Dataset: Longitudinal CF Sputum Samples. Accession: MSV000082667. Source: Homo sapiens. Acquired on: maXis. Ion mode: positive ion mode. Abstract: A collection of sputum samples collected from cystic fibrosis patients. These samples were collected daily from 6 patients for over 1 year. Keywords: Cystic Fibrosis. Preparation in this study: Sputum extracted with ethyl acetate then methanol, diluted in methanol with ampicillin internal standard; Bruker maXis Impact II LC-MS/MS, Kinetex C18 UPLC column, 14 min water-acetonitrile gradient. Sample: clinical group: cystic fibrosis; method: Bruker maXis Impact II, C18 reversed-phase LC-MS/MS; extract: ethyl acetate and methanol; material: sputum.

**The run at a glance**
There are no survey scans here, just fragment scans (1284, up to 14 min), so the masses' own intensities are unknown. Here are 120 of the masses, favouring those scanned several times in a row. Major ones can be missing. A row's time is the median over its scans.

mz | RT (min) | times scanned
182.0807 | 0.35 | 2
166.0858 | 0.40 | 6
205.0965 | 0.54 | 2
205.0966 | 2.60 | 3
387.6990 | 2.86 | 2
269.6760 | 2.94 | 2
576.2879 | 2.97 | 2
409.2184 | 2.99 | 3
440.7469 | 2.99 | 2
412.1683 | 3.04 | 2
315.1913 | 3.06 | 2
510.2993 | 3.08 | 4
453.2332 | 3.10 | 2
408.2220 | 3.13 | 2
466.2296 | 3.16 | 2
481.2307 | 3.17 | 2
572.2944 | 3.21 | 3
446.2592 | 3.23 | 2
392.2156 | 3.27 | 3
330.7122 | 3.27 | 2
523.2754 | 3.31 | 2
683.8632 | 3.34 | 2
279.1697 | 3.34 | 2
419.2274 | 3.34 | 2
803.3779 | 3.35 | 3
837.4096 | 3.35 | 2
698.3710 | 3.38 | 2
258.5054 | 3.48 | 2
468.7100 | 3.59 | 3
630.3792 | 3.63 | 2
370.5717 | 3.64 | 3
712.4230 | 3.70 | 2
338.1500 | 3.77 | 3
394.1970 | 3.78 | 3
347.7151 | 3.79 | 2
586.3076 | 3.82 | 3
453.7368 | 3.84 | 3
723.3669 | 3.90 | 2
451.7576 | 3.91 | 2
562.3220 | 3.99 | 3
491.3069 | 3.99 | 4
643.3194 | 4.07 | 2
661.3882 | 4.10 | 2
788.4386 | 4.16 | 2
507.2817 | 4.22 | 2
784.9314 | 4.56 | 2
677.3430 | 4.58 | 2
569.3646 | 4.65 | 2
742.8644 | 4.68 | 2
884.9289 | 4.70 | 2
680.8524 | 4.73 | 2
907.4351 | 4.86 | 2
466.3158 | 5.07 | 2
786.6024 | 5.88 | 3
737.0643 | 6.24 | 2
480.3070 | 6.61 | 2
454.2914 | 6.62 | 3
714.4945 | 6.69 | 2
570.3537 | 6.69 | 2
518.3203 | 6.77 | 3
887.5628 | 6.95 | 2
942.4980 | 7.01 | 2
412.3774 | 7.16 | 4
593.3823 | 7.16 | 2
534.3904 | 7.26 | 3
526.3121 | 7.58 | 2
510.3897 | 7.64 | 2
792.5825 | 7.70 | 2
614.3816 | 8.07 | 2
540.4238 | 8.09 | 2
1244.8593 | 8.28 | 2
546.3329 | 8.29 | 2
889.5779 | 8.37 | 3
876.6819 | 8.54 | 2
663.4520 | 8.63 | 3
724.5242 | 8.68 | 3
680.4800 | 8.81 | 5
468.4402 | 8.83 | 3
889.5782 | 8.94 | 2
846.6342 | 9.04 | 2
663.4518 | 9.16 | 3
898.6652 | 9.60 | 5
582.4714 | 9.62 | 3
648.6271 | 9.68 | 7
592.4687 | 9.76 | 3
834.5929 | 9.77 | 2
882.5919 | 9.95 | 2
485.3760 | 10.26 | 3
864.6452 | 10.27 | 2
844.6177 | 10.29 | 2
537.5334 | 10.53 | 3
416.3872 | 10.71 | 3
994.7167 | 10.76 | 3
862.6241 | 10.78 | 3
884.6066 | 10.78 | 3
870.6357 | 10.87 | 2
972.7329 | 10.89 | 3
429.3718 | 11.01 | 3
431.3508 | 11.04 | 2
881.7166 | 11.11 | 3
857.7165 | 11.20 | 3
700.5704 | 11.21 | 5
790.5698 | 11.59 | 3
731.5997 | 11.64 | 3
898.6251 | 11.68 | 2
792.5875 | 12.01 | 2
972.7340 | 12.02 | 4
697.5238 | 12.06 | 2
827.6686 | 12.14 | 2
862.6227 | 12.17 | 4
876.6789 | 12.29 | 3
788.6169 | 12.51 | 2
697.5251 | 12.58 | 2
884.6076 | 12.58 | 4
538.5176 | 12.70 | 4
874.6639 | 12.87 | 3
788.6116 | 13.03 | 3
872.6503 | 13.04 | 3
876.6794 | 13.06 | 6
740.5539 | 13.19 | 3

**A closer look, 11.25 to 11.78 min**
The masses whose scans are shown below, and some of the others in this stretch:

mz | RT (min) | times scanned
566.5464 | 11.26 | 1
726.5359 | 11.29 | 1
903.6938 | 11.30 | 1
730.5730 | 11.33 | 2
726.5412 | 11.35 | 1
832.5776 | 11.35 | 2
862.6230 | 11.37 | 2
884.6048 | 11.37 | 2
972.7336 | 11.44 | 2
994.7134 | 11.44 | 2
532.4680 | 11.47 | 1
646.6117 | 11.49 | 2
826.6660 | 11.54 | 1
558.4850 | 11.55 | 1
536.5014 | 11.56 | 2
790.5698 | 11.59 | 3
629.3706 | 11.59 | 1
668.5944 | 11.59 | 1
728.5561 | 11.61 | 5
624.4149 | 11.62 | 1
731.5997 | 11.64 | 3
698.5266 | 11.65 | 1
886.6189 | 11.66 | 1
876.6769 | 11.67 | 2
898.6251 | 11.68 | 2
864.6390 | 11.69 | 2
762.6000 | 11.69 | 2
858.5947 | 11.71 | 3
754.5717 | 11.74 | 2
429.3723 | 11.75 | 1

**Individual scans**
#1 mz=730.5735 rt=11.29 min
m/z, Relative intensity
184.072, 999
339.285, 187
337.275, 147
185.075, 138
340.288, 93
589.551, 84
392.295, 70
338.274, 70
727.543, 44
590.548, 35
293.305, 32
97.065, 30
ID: The ion is C41H81NO7P+. Likely class: Glycerophospholipids. This scan alone may not settle the call.
Fragment ions:
392.295 C27H38NO+
337.275 C24H35N+•

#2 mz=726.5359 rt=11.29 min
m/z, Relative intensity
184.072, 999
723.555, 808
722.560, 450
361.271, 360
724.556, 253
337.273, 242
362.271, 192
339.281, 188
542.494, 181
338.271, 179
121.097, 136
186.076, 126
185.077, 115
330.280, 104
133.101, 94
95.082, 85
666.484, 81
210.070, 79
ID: Fragments with one fitting formula: 133.101 C10H13+, 121.097 C4H13N2O2+.

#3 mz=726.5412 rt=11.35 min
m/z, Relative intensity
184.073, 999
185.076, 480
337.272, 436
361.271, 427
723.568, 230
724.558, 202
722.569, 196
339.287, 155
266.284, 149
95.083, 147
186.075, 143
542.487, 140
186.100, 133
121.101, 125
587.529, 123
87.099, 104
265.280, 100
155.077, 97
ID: Tentative composition C41H77NO7P+.

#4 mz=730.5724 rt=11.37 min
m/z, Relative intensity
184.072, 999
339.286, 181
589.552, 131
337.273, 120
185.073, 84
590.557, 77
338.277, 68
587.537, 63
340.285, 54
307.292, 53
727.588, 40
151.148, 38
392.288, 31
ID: The ion is C41H81NO7P+. This scan alone may not settle the call.
Fragment ions:
589.552 C39H73O3+
587.537 C39H71O3+
340.285 C20H38NO3+
337.273 C21H37O3+

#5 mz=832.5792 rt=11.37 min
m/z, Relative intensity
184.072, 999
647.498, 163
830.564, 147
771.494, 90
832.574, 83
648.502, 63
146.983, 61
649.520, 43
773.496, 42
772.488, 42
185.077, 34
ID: Probably PC 40:7, C48H82NO8P, as [M+H]+. This scan alone may not settle the call.
Fragment ions:
832.574 C48H83NO8P+ precursor
647.498 C36H72O7P+

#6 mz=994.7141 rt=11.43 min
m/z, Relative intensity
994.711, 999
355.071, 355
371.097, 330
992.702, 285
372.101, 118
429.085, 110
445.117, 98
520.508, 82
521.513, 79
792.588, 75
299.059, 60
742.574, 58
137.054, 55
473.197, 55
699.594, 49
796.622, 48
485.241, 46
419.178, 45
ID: The ion is C54H101NNaO13+. This ion alone may not settle the call.

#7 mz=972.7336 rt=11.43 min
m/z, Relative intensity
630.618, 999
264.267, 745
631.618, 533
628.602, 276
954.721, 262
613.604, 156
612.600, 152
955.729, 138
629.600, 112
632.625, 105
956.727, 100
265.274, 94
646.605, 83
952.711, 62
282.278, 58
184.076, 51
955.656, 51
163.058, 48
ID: The ion is C54H102NO13+. This scan alone may not settle the call.

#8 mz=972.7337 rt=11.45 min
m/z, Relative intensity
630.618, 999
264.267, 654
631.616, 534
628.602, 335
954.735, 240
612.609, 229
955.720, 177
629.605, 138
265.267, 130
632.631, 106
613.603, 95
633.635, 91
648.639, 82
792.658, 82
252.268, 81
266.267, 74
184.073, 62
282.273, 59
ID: Likely formula C54H101NO13 ([M+H]+, ion C54H102NO13+).

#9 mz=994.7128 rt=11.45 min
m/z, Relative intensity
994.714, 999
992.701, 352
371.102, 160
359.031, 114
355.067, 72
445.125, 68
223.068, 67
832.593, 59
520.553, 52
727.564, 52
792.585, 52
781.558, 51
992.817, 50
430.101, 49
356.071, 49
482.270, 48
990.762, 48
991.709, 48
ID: Comes out with scan 8, and the two masses fit one molecule, C54H101NO13, as [M+H]+ there and [M+Na]+ here. The ion is then C54H101NNaO13+.

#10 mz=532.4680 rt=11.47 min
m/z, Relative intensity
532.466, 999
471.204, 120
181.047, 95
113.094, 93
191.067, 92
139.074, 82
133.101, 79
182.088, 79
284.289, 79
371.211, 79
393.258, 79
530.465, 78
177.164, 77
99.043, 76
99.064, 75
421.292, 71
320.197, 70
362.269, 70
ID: The ion is C32H63NNaO3+. This ion alone may not settle the call.

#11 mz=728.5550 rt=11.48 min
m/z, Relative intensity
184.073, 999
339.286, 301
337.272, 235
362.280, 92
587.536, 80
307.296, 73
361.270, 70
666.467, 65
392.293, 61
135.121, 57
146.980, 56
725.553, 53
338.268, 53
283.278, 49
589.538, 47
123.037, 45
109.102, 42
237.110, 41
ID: The ion is C41H79NO7P+. This scan alone may not settle the call.
Fragment ions:
392.293 C27H38NO+
362.280 C19H41NO3P+
338.268 C20H36NO3+
337.272 C21H37O3+

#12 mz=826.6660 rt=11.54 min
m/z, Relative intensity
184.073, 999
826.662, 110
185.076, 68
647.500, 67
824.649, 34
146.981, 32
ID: Likely formula C48H92NO7P ([M+H]+, ion C48H93NO7P+).
Fragment ions:
826.662 C48H93NO7P+ precursor
647.500 C36H72O7P+

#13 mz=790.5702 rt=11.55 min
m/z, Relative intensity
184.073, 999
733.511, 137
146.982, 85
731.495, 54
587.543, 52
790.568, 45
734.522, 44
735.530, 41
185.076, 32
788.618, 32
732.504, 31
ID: Tentative composition C44H82NNaO7P+.
Fragment ions:
790.568 C44H82NNaO7P+ precursor
733.511 C41H75NaO7P+ loss of C3H7N
731.495 C41H73NaO7P+ loss of C3H9N
146.982 C2H5NaO4P+

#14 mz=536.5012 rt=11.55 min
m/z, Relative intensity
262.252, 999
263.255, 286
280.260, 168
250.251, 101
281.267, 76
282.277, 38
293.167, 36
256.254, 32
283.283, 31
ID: A weak lead: Cer 34:2;O2, C34H65NO3, [M+H]+. This scan alone may not settle the call.
Fragment ions:
262.252 C18H32N+

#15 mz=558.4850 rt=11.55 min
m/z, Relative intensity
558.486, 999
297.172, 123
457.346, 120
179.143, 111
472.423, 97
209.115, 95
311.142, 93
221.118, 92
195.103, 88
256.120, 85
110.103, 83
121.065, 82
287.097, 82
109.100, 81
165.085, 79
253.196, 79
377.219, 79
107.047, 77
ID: Elutes with scan 14, and together they fit one molecule, C34H65NO3, as [M+H]+ there and [M+Na]+ here. That would make the ion C34H65NNaO3+.

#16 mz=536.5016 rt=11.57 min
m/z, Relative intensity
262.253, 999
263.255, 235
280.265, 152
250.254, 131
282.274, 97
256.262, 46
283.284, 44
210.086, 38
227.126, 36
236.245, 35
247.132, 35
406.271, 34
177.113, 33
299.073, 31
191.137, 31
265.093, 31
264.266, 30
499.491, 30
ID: A weak lead: Cer 34:2;O2, C34H65NO3, [M+H]+. This scan alone may not settle the call.
Fragment ions:
262.253 C18H32N+
256.262 C16H34NO+

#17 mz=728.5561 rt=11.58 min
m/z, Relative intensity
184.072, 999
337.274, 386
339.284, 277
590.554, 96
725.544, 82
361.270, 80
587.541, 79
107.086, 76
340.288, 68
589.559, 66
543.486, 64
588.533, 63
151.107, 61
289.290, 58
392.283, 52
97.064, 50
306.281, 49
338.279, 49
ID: Tentative composition C41H79NO7P+. Likely class: Glycerophospholipids.
Fragment ions:
588.533 C38H70NO3+
337.274 C21H37O3+
107.086 C8H11+
97.064 C6H9O+

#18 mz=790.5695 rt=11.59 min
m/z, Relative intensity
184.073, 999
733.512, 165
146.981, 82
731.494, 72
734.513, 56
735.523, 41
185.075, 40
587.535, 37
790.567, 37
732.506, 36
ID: Tentative composition C44H82NNaO7P+. Likely class: Glycerophospholipids.
Fragment ions:
790.567 C44H82NNaO7P+ precursor
733.512 C41H75NaO7P+ loss of C3H7N
731.494 C41H73NaO7P+ loss of C3H9N
146.981 C2H5NaO4P+

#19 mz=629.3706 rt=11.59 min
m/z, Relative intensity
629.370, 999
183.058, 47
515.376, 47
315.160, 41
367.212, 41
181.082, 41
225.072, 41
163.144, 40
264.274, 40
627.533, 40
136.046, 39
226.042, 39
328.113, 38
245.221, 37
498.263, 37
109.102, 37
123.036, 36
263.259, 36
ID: Tentative composition C38H55NaO4P+. This ion alone may not settle the call.

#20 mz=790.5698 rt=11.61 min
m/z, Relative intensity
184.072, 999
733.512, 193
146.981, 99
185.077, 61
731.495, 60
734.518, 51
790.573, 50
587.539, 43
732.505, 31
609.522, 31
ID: Tentative composition C44H82NNaO7P+. Likely class: Glycerophospholipids.
Fragment ions:
790.573 C44H82NNaO7P+ precursor
733.512 C41H75NaO7P+ loss of C3H7N
731.495 C41H73NaO7P+ loss of C3H9N
587.539 C39H71O3+
146.981 C2H5NaO4P+

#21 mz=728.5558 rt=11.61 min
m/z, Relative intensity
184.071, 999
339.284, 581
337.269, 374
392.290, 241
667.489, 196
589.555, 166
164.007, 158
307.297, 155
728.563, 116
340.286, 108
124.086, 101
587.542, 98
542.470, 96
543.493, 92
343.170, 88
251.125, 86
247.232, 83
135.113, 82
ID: Tentative composition C41H79NO7P+. This scan alone may not settle the call.

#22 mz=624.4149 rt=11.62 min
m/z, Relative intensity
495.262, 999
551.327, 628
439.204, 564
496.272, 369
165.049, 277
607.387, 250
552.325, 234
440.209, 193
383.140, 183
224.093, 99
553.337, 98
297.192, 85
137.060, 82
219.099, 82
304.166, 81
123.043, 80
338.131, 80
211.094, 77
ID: Mass differences fit NH3 to 607.387. Fragments with one fitting formula: 137.060 C8H9O2+.

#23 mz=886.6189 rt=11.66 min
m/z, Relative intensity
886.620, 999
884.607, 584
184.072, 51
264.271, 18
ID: The ion is C46H89NNaO13+. This ion alone may not settle the call.

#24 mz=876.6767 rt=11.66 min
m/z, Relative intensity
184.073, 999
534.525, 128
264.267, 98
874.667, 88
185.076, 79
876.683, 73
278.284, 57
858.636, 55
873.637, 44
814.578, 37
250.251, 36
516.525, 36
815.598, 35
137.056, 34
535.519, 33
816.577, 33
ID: Tentative composition C50H96NNaO7P+. This ion alone may not settle the call.
Fragment ions:
876.683 C50H96NNaO7P+ precursor
278.284 C19H36N+
264.267 C16H35NNa+

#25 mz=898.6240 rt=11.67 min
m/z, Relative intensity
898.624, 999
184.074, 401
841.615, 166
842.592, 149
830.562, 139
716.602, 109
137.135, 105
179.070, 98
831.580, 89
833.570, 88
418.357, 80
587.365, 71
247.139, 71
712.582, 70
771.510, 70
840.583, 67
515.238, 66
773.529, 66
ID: Mass differences fit C5H8 to 830.562.

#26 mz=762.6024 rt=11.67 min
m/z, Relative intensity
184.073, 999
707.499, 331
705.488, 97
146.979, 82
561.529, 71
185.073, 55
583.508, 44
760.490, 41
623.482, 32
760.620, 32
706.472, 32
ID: Probably PC 34:0, C42H84NO8P, as [M+H]+.
Fragment ions:
583.508 C39H67O3+

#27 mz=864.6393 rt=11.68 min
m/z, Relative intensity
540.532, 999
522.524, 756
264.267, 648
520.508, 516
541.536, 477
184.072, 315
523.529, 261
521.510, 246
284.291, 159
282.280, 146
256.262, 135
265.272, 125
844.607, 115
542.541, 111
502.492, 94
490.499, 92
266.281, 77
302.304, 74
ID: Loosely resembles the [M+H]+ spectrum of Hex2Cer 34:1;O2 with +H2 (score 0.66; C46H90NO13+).

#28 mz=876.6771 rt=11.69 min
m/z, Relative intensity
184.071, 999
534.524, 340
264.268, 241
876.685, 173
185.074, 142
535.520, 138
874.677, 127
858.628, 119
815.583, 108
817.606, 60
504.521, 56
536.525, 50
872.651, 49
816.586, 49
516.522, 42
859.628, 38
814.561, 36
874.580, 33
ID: Tentative composition C50H96NNaO7P+. This ion alone may not settle the call.

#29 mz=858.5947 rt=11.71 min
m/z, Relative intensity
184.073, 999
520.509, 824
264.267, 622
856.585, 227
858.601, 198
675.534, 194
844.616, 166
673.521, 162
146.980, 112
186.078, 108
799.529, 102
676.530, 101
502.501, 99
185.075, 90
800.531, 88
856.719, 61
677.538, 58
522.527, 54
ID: A weak lead: PC 42:8, C50H84NO8P, [M+H]+. This scan alone may not settle the call.
Fragment ions:
858.601 C50H85NO8P+ precursor
676.530 C44H70NO4+
675.534 C45H71O4+
673.521 C48H67NO+•
520.509 C34H66NO2+

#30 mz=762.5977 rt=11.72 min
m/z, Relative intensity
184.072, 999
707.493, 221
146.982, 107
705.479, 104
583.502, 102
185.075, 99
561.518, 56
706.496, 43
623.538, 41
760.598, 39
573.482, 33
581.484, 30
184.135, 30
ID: A weak lead: PC 34:0, C42H84NO8P, [M+H]+. The call may need more than this one scan.

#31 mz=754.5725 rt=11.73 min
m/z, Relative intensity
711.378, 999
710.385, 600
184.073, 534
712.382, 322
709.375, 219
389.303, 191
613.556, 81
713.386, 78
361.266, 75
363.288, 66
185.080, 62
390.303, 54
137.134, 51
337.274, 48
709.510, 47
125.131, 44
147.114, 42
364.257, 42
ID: Tentative composition C43H81NO7P+. This scan alone may not settle the call. Some main peaks are unassigned, so the spectrum may be mixed.

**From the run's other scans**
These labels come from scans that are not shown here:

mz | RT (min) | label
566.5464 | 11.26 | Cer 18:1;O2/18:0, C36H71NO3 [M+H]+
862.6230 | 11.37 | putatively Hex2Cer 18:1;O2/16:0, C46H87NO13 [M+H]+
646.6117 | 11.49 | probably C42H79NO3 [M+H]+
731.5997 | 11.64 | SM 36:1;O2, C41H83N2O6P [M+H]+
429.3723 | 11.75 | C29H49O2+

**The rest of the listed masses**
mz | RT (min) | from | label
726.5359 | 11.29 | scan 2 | unlabelled
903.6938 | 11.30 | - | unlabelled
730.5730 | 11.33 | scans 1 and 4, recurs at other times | probably C41H81NO7P+ (perhaps background, or a peak's tail)
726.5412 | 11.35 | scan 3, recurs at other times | tentatively C41H77NO7P+ (perhaps background, or a peak's tail)
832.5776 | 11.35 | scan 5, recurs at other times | likely PC 40:7, C48H82NO8P [M+H]+ (perhaps background, or a peak's tail)
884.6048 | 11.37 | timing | probably [M+Na]+ of the molecule that gives 862.6230 (putatively Hex2Cer 18:1;O2/16:0)
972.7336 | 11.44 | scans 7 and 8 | probably C54H101NO13 [M+H]+
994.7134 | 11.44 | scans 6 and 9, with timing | probably [M+Na]+ of the molecule that gives 972.7336 (C54H101NO13)
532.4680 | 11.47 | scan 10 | probably C32H63NNaO3+
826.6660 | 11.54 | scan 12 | probably C48H92NO7P [M+H]+
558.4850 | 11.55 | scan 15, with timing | probably [M+Na]+ of the molecule that gives 536.5014 (tentatively Cer 34:2;O2)
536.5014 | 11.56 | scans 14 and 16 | tentatively Cer 34:2;O2, C34H65NO3 [M+H]+
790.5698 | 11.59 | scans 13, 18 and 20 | tentatively C44H82NNaO7P+
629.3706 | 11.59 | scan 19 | tentatively C38H55NaO4P+
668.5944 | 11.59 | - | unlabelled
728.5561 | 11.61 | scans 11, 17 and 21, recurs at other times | probably C41H79NO7P+ (perhaps background, or a peak's tail)
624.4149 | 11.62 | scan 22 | unlabelled
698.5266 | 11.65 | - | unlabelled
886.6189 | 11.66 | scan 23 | probably C46H89NNaO13+
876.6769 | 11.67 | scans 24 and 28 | tentatively C50H96NNaO7P+
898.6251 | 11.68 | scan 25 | unlabelled
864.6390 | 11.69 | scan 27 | unlabelled
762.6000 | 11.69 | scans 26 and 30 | likely PC 34:0, C42H84NO8P [M+H]+
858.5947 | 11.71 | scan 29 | tentatively PC 42:8, C50H84NO8P [M+H]+
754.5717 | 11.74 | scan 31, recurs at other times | tentatively C43H81NO7P+ (the spectrum may be mixed) (perhaps background, or a peak's tail)

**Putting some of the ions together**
- At 11.37 min, 2 masses probably come from one molecule, putatively Hex2Cer 18:1;O2/16:0 (C46H87NO13): 862.6230 [M+H]+ and 884.6048 [M+Na]+.
- At 11.44 min, 2 masses probably come from one molecule, C54H101NO13: 972.7336 [M+H]+ and 994.7134 [M+Na]+.
- At 11.56 min, 2 masses probably come from one molecule, tentatively Cer 34:2;O2 (C34H65NO3): 536.5014 [M+H]+ and 558.4850 [M+Na]+.